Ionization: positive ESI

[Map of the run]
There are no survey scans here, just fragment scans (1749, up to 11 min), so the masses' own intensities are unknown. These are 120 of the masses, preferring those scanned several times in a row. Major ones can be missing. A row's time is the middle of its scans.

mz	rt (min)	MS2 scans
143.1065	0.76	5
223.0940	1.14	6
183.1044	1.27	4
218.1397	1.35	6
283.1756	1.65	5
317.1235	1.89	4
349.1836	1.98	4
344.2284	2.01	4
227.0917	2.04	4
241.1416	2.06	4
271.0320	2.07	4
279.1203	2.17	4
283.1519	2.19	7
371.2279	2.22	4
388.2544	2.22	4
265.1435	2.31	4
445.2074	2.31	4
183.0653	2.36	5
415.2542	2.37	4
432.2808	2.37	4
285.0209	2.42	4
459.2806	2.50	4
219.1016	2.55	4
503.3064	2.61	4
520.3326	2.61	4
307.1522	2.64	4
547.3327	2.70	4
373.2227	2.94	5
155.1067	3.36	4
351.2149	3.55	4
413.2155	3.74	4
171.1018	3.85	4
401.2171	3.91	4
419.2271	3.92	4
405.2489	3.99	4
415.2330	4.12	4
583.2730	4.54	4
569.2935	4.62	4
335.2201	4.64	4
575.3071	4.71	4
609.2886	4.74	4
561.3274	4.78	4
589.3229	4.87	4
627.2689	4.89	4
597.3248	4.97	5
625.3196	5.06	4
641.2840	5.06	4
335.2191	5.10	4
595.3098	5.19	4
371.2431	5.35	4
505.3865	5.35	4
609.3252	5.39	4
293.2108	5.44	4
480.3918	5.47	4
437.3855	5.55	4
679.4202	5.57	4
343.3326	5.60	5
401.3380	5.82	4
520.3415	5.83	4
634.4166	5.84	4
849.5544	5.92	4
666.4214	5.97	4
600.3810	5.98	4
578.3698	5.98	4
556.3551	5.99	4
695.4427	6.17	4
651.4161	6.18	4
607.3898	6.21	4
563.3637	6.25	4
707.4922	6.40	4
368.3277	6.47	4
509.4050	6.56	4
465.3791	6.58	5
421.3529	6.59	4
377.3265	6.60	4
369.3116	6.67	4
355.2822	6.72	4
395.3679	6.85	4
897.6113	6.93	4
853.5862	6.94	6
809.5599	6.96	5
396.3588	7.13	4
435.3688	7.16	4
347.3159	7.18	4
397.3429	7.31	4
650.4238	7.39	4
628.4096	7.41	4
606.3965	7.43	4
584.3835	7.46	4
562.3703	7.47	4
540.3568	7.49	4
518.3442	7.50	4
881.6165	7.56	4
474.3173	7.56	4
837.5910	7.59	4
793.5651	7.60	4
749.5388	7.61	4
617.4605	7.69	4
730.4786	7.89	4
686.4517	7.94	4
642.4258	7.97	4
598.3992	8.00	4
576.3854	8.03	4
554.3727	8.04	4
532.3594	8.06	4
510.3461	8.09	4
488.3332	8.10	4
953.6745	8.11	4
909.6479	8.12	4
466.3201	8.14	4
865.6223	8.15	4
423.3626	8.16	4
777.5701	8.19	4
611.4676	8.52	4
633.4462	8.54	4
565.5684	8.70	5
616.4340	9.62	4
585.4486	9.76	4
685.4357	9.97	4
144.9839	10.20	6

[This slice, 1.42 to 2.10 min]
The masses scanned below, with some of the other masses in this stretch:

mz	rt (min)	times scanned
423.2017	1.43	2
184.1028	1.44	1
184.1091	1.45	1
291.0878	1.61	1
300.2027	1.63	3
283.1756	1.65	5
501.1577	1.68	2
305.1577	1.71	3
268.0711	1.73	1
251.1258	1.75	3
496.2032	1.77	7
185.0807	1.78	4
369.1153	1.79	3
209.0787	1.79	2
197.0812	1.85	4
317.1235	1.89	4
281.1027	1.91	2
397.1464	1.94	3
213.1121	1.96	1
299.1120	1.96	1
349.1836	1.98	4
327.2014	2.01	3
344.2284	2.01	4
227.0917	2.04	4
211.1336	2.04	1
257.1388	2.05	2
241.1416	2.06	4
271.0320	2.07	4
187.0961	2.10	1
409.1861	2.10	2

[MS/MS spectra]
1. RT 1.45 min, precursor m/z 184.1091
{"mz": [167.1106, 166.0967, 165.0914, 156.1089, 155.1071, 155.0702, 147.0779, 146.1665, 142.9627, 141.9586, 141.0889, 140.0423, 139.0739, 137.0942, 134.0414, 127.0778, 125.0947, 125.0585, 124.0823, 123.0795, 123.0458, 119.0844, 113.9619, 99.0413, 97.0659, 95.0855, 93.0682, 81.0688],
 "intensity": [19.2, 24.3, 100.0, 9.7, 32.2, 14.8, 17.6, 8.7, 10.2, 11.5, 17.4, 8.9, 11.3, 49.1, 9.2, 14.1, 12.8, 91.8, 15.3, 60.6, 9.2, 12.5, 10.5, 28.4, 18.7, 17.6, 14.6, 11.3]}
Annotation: Fragments with one fitting formula: 155.1071 C9H15O2+, 155.0702 C8H11O3+, 95.0855 C7H11+.

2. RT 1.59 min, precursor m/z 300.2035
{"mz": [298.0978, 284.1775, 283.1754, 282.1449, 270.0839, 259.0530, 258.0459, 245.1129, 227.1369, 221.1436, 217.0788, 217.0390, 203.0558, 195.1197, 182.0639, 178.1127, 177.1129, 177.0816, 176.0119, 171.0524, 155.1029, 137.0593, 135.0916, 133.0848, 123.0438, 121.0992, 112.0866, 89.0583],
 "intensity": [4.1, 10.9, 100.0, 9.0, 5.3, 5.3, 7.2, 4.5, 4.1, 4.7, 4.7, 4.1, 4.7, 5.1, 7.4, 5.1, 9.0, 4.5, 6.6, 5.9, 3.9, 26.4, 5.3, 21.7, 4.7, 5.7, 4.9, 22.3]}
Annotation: Losses from the precursor: NH3 to 283.1754. Tentative formulas, best first: C13H26N5O3+, score 0.59. If right, neutral C13H25N5O3, [M+H]+. If C13H26N5O3+: fragments: 283.1754 C13H23N4O3+, 137.0593 C8H9O2+, 123.0438 C7H7O2+, 112.0866 C5H10N3+.

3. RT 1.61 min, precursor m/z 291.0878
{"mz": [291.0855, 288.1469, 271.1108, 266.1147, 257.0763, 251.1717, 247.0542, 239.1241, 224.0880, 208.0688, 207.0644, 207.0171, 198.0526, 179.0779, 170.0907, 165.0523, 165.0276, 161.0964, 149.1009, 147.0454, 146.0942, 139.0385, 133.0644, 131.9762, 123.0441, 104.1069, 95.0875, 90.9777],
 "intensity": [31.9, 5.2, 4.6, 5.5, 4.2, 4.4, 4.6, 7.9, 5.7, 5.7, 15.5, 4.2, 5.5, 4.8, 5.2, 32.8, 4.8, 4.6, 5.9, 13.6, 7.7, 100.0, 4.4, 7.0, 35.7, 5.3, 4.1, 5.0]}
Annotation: The ion is C15H15O6+. A better scan would help confirm this. (p = 0.96).
Peak formulas, by exact mass: 123.0441 = C7H7O2+ | 133.0644 = C9H9O+ | 139.0385 = C7H7O3+ | 161.0964 = C11H13O+ | 207.0644 = C11H11O4+ (loss of C4H4O2) | 291.0855 = C15H15O6+ (precursor)
Ranked candidates for C15H14O6 [M+H]+: epicatechin, Oc1cc(O)c2c(c1)OC(c1ccc(O)c(O)c1)C(O)C2, p=0.23 | Robinetinidol, Oc1ccc2c(c1)OC(c1cc(O)c(O)c(O)c1)C(O)C2, p=0.03 | not listed, p=0.74

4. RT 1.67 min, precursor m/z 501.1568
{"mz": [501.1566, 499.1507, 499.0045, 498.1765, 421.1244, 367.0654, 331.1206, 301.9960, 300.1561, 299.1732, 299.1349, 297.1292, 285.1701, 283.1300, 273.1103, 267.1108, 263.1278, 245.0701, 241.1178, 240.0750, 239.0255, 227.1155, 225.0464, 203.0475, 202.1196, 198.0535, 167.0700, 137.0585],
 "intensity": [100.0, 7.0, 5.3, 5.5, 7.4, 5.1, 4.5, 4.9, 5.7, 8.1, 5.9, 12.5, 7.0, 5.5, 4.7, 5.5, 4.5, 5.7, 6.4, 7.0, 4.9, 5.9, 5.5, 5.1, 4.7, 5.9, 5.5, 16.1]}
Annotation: Best ion formula, uncertain: C20H30NaO13+. A better scan would help confirm this.

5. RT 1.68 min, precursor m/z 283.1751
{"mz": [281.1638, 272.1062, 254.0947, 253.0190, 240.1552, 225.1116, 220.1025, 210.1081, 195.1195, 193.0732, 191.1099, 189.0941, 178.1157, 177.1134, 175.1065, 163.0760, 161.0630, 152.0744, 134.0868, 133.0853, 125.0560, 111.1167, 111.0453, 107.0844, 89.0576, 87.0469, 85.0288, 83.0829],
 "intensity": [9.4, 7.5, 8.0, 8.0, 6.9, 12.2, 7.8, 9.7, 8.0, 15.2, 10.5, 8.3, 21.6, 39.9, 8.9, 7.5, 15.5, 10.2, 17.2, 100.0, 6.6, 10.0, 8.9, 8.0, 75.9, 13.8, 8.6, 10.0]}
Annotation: [M+H]+ of C12H26O7; best candidate, uncertain: Hexaethylene glycol, OCCOCCOCCOCCOCCOCCO.

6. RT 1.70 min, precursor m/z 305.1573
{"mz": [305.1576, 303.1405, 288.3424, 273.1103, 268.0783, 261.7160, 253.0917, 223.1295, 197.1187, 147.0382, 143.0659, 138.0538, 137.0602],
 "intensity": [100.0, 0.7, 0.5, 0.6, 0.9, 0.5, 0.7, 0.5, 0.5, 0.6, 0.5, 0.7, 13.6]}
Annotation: Appears at about the same time as scan 5, and the two masses fit one molecule, C12H26O7, as [M+H]+ there and [M+Na]+ here. [M+Na]+ of C12H26O7; best candidate, uncertain: Hexaethylene glycol, OCCOCCOCCOCCOCCOCCO. This ion alone may not settle the call. (p = 0.54).
Peak formulas, by exact mass: 137.0602 = C8H9O2+ | 305.1576 = C12H26NaO7+ (precursor)

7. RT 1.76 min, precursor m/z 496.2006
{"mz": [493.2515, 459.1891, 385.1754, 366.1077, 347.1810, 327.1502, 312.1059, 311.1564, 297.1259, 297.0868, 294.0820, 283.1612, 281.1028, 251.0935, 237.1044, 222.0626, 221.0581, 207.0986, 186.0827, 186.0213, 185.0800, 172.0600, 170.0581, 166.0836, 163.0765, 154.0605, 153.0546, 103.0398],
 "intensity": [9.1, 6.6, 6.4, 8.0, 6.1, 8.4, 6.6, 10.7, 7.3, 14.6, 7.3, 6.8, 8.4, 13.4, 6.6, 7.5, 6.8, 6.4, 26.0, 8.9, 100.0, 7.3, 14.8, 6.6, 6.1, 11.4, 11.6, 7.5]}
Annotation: C20H34NO13+; most likely C20H30O13 as [M+NH4]+. No structure assigned. A better scan would help confirm this. (p = 0.90).
Peak formulas, by exact mass: 103.0398 = C4H7O3+ | 153.0546 = C8H9O3+ | 172.0600 = C7H10NO4+ | 185.0800 = C9H13O4+ | 251.0935 = C16H13NO2+• | 294.0820 = C10H16NO9+

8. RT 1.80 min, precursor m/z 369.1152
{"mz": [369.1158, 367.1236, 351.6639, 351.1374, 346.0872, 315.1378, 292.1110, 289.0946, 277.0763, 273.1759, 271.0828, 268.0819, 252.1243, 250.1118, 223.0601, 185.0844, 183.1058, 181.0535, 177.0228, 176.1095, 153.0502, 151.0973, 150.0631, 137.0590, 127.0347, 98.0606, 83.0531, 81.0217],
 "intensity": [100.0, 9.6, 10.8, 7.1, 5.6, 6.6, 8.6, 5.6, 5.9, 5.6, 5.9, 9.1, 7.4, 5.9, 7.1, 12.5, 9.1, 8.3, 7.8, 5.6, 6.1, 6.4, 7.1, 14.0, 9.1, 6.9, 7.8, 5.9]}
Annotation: Best ion formula, uncertain: C15H22NaO9+. A better scan would help confirm this.

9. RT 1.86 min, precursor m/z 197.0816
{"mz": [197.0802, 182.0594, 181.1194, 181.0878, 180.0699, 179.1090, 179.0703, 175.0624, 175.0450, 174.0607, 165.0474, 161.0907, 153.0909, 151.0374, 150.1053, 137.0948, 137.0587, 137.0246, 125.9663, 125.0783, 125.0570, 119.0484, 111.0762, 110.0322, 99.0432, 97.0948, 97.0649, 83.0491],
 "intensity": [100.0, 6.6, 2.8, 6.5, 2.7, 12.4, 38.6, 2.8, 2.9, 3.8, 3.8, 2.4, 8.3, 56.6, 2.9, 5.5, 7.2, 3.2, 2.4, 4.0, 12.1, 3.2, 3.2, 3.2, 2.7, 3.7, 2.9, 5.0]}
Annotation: The ion is C10H13O4+. A better scan would help confirm this.

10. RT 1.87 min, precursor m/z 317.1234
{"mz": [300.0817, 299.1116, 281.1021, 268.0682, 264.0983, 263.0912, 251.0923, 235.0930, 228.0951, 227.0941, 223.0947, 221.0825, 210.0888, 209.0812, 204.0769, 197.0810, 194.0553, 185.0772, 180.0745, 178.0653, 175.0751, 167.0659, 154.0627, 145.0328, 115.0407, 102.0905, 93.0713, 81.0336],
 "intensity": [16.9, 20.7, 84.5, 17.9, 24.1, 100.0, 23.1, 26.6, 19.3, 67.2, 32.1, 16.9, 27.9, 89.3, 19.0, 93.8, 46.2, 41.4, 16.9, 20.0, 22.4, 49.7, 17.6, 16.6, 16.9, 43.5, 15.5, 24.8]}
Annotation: C14H21O8+; most likely C14H20O8 as [M+H]+. No structure assigned.

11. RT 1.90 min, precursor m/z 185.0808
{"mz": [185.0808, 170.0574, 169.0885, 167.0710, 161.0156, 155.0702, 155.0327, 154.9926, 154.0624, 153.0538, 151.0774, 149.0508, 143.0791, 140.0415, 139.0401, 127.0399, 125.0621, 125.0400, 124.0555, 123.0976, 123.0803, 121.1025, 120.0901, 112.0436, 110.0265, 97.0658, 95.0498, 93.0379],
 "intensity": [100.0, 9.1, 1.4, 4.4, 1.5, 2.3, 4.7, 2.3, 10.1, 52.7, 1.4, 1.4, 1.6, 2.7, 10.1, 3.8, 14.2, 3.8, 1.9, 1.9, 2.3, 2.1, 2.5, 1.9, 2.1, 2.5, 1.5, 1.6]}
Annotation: [M+H]+ of C9H12O4; probably 3,4,5-Trimethoxyphenol, COc1cc(O)cc(OC)c1OC or a near isomer. (p = 0.70). Likely class: Phenols. A better scan would help confirm this.
Peak formulas, by exact mass: 123.0803 = C8H11O+ (loss of CH2O3) | 153.0538 = C8H9O3+ (loss of CH4O) | 154.0624 = C8H10O3+• | 155.0327 = C7H7O4+ (loss of C2H6) | 155.0702 = C8H11O3+ (loss of CH2O) | 167.0710 = C9H11O3+ (loss of H2O) | 170.0574 = C8H10O4+• | 185.0808 = C9H13O4+ (precursor)
Ranked candidates for C9H12O4 [M+H]+: 3,4,5-Trimethoxyphenol, COc1cc(O)cc(OC)c1OC, p=0.21 | 2,4,5-trimethoxyphenol, COc1cc(OC)c(OC)cc1O, p=0.05 | 2,3,5-trimethoxyphenol, COc1cc(O)c(OC)c(OC)c1, p=0.04 | not listed, p=0.70

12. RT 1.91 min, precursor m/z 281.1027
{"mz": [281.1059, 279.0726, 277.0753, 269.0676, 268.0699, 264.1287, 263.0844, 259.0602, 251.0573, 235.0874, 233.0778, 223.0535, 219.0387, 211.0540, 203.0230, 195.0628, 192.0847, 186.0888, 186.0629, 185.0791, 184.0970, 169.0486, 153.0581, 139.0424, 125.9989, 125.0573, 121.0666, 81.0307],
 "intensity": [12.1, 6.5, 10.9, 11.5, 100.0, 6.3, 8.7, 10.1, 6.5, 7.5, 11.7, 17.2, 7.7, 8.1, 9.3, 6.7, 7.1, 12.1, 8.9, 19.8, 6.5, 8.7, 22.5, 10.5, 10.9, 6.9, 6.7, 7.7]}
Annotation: Elutes with scan 10, and together they fit one molecule, C14H20O8, as [M+H]+ there and [M+H-2H2O]+ here. That would make the ion C14H17O6+.

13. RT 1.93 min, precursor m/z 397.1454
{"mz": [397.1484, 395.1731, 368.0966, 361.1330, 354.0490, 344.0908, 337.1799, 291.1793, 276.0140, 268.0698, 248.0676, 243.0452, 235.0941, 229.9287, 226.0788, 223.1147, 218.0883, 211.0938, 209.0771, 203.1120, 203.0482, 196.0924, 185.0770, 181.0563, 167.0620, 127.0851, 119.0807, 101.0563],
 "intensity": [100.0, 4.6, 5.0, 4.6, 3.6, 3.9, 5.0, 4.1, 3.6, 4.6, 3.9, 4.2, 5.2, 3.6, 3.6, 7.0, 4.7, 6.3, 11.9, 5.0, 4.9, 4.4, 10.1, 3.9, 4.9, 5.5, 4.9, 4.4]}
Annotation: Best ion formula, uncertain: C17H26NaO9+. A better scan would help confirm this.

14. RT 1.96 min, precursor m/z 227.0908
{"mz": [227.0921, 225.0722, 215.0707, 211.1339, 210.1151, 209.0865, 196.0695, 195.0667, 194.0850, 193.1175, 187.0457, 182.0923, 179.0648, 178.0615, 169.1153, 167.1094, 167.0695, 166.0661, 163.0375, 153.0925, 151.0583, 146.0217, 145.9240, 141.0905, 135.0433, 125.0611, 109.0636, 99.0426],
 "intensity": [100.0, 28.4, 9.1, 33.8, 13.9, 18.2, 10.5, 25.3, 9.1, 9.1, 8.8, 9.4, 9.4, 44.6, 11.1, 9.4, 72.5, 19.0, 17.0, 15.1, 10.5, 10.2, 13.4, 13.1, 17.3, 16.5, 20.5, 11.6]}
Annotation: Best ion formula, uncertain: C11H15O5+.

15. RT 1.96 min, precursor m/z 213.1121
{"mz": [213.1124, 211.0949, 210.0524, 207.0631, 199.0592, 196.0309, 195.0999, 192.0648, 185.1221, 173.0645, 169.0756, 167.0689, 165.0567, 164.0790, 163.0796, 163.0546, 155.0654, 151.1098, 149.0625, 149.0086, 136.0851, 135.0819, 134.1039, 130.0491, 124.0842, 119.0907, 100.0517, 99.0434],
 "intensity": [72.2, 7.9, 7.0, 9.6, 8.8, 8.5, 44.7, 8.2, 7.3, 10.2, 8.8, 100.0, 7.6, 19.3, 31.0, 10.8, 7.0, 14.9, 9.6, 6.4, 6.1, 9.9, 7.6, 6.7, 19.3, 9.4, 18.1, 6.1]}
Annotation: Best ion formula, uncertain: C11H17O4+.

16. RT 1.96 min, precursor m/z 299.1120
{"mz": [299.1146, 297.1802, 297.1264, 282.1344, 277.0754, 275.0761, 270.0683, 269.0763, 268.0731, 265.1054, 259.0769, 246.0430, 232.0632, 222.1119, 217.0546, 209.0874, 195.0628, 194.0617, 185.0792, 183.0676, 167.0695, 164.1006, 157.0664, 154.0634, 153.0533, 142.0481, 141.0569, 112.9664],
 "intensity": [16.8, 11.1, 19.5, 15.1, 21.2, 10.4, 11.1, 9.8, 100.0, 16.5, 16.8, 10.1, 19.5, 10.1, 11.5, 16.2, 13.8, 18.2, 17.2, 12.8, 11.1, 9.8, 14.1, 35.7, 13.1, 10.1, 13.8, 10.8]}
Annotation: Best ion formula, uncertain: C14H19O7+. A better scan would help confirm this. Much of the strong signal is not assigned to this ion.

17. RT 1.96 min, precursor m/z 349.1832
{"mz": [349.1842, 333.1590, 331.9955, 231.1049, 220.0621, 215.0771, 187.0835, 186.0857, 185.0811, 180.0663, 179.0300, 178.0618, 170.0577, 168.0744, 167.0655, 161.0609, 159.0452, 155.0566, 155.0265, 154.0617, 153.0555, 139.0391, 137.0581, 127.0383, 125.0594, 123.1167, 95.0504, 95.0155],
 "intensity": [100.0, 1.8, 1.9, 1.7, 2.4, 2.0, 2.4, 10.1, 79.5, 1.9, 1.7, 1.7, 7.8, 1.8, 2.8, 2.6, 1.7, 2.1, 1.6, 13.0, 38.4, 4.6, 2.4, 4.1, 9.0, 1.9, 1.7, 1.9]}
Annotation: [M+Na]+ of C14H30O8; a weak lead is heptaethylene glycol, OCCOCCOCCOCCOCCOCCOCCO or something close to it. This ion alone may not settle the call. (p = 0.56).
Peak formulas, by exact mass: 125.0594 = C7H9O2+ | 127.0383 = C6H7O3+ | 139.0391 = C7H7O3+ | 185.0811 = C9H13O4+ | 349.1842 = C14H30NaO8+ (precursor)

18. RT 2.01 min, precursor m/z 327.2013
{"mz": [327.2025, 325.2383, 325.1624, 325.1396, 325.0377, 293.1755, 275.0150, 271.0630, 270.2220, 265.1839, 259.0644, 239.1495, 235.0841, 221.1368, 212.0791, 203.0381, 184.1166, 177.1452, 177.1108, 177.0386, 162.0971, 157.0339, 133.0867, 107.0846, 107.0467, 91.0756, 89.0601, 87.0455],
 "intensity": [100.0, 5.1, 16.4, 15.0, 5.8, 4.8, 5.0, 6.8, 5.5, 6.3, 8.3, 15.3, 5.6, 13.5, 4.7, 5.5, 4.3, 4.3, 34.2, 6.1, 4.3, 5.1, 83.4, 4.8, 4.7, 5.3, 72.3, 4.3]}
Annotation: Appears at about the same time as scan 17, and the two masses fit one molecule, C14H30O8, as [M+Na]+ there and [M+H]+ here. The ion is then C14H31O8+.

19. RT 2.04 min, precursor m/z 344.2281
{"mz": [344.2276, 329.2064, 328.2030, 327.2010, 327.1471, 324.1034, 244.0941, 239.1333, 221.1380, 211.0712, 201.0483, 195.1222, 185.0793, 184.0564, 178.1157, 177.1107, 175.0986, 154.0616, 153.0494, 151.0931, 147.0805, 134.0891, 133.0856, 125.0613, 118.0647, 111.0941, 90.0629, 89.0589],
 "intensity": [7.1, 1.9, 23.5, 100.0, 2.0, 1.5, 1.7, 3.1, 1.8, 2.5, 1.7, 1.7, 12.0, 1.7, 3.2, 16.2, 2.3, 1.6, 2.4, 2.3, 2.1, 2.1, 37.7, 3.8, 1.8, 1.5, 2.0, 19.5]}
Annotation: Appears at about the same time as scan 17, and together they fit one molecule, C14H30O8, as [M+Na]+ there and [M+NH4]+ here. [M+NH4]+ of C14H30O8; best candidate, uncertain: heptaethylene glycol, OCCOCCOCCOCCOCCOCCOCCO. A better scan would help confirm this. (p = 0.54).
Peak formulas, by exact mass: 89.0589 = C4H9O2+ | 327.2010 = C14H31O8+ (loss of NH3) | 344.2276 = C14H34NO8+ (precursor)
Ranked candidates for C14H30O8 [M+NH4]+: heptaethylene glycol, OCCOCCOCCOCCOCCOCCOCCO, p=0.54 | not listed, p=0.46

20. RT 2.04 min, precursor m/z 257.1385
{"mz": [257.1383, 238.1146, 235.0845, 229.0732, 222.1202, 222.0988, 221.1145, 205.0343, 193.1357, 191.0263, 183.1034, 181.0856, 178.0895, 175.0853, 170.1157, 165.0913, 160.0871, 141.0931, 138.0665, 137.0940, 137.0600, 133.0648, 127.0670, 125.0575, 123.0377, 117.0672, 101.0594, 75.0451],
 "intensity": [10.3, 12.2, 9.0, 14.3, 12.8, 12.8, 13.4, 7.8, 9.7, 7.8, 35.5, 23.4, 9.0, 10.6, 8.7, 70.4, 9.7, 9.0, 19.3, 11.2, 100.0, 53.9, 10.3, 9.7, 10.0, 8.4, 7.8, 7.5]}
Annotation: Best ion formula, uncertain: C13H21O5+. (p = 0.83).
Peak formulas, by exact mass: 101.0594 = C5H9O2+ | 133.0648 = C9H9O+ | 137.0600 = C8H9O2+ | 138.0665 = C8H10O2+• | 165.0913 = C10H13O2+ (loss of C3H8O3) | 181.0856 = C10H13O3+ (loss of C3H8O2) | 257.1383 = C13H21O5+ (precursor)
Ranked candidates for C13H20O5 [M+H]+: 2-[4-(3-Hydroxypropyl)-2-methoxyphenoxy]-1,3-propanediol, COc1cc(CCCO)ccc1OC(CO)CO, p=0.15 | not listed, p=0.85

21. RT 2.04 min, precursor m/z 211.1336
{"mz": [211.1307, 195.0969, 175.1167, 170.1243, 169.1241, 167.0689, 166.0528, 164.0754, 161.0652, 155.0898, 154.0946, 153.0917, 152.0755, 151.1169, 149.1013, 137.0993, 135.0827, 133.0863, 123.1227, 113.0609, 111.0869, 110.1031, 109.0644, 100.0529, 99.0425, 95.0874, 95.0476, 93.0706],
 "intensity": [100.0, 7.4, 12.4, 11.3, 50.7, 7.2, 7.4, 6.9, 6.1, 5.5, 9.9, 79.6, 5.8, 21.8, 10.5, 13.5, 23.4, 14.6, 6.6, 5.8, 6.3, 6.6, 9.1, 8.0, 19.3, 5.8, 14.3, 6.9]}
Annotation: Fragments with one fitting formula: 109.0644 C7H9O+.

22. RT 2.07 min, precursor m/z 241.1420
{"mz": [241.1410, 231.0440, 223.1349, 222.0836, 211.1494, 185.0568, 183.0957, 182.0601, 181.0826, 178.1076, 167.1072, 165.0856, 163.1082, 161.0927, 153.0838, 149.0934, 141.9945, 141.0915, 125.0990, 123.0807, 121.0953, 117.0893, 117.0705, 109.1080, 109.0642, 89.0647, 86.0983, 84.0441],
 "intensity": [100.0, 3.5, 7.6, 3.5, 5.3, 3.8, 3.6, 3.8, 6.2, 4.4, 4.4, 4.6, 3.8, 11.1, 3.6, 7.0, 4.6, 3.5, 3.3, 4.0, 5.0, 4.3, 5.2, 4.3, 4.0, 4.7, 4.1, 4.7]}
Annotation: Fragments with one fitting formula: 141.0915 C8H13O2+, 123.0807 C8H11O+.

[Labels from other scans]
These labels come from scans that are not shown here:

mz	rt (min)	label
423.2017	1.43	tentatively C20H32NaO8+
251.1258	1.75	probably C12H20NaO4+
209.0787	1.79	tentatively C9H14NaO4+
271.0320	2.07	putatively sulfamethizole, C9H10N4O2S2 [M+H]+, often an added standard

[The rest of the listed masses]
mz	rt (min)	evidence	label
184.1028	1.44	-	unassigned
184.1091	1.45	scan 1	unassigned
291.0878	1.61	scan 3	probably C15H15O6+
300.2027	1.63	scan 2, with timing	probably [M+NH4]+ of the molecule that gives 283.1756 (tentatively Hexaethylene glycol), usually a lab contaminant
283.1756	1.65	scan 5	tentatively Hexaethylene glycol, C12H26O7 [M+H]+, usually a lab contaminant
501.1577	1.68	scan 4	tentatively C20H30NaO13+
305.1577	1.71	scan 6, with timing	probably [M+Na]+ of the molecule that gives 283.1756 (tentatively Hexaethylene glycol), usually a lab contaminant
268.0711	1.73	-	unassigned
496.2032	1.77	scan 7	probably C20H30O13 [M+NH4]+
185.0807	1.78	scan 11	likely 3,4,5-Trimethoxyphenol or an isomer, C9H12O4 [M+H]+
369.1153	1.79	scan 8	tentatively C15H22NaO9+
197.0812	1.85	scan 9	probably C10H13O4+
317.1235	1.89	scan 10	probably C14H20O8 [M+H]+
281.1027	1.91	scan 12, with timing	probably [M+H-2H2O]+ of the molecule that gives 317.1235 (C14H20O8)
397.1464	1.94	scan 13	tentatively C17H26NaO9+
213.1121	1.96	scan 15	tentatively C11H17O4+
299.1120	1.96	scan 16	tentatively C14H19O7+ (the spectrum may be mixed)
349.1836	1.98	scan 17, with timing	probably [M+Na]+ of the molecule that gives 344.2284 (tentatively heptaethylene glycol), usually a lab contaminant
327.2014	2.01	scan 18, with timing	probably [M+H]+ of the molecule that gives 344.2284 (tentatively heptaethylene glycol), usually a lab contaminant
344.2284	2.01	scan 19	tentatively heptaethylene glycol, C14H30O8 [M+NH4]+, usually a lab contaminant
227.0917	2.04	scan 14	tentatively C11H15O5+
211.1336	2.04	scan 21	unassigned
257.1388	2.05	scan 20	tentatively C13H21O5+
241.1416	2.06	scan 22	unassigned
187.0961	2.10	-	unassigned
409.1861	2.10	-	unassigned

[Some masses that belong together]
- At 1.65 min, 3 masses probably come from one molecule, tentatively Hexaethylene glycol (C12H26O7), usually a lab contaminant: 283.1756 [M+H]+, 305.1577 [M+Na]+ and 300.2027 [M+NH4]+.
- At 1.89 min, 2 masses probably come from one molecule, C14H20O8: 317.1235 [M+H]+ and 281.1027 [M+H-2H2O]+.
- At 2.01 min, 3 masses probably come from one molecule, tentatively heptaethylene glycol (C14H30O8), usually a lab contaminant: 344.2284 [M+NH4]+, 327.2014 [M+H]+ and 349.1836 [M+Na]+.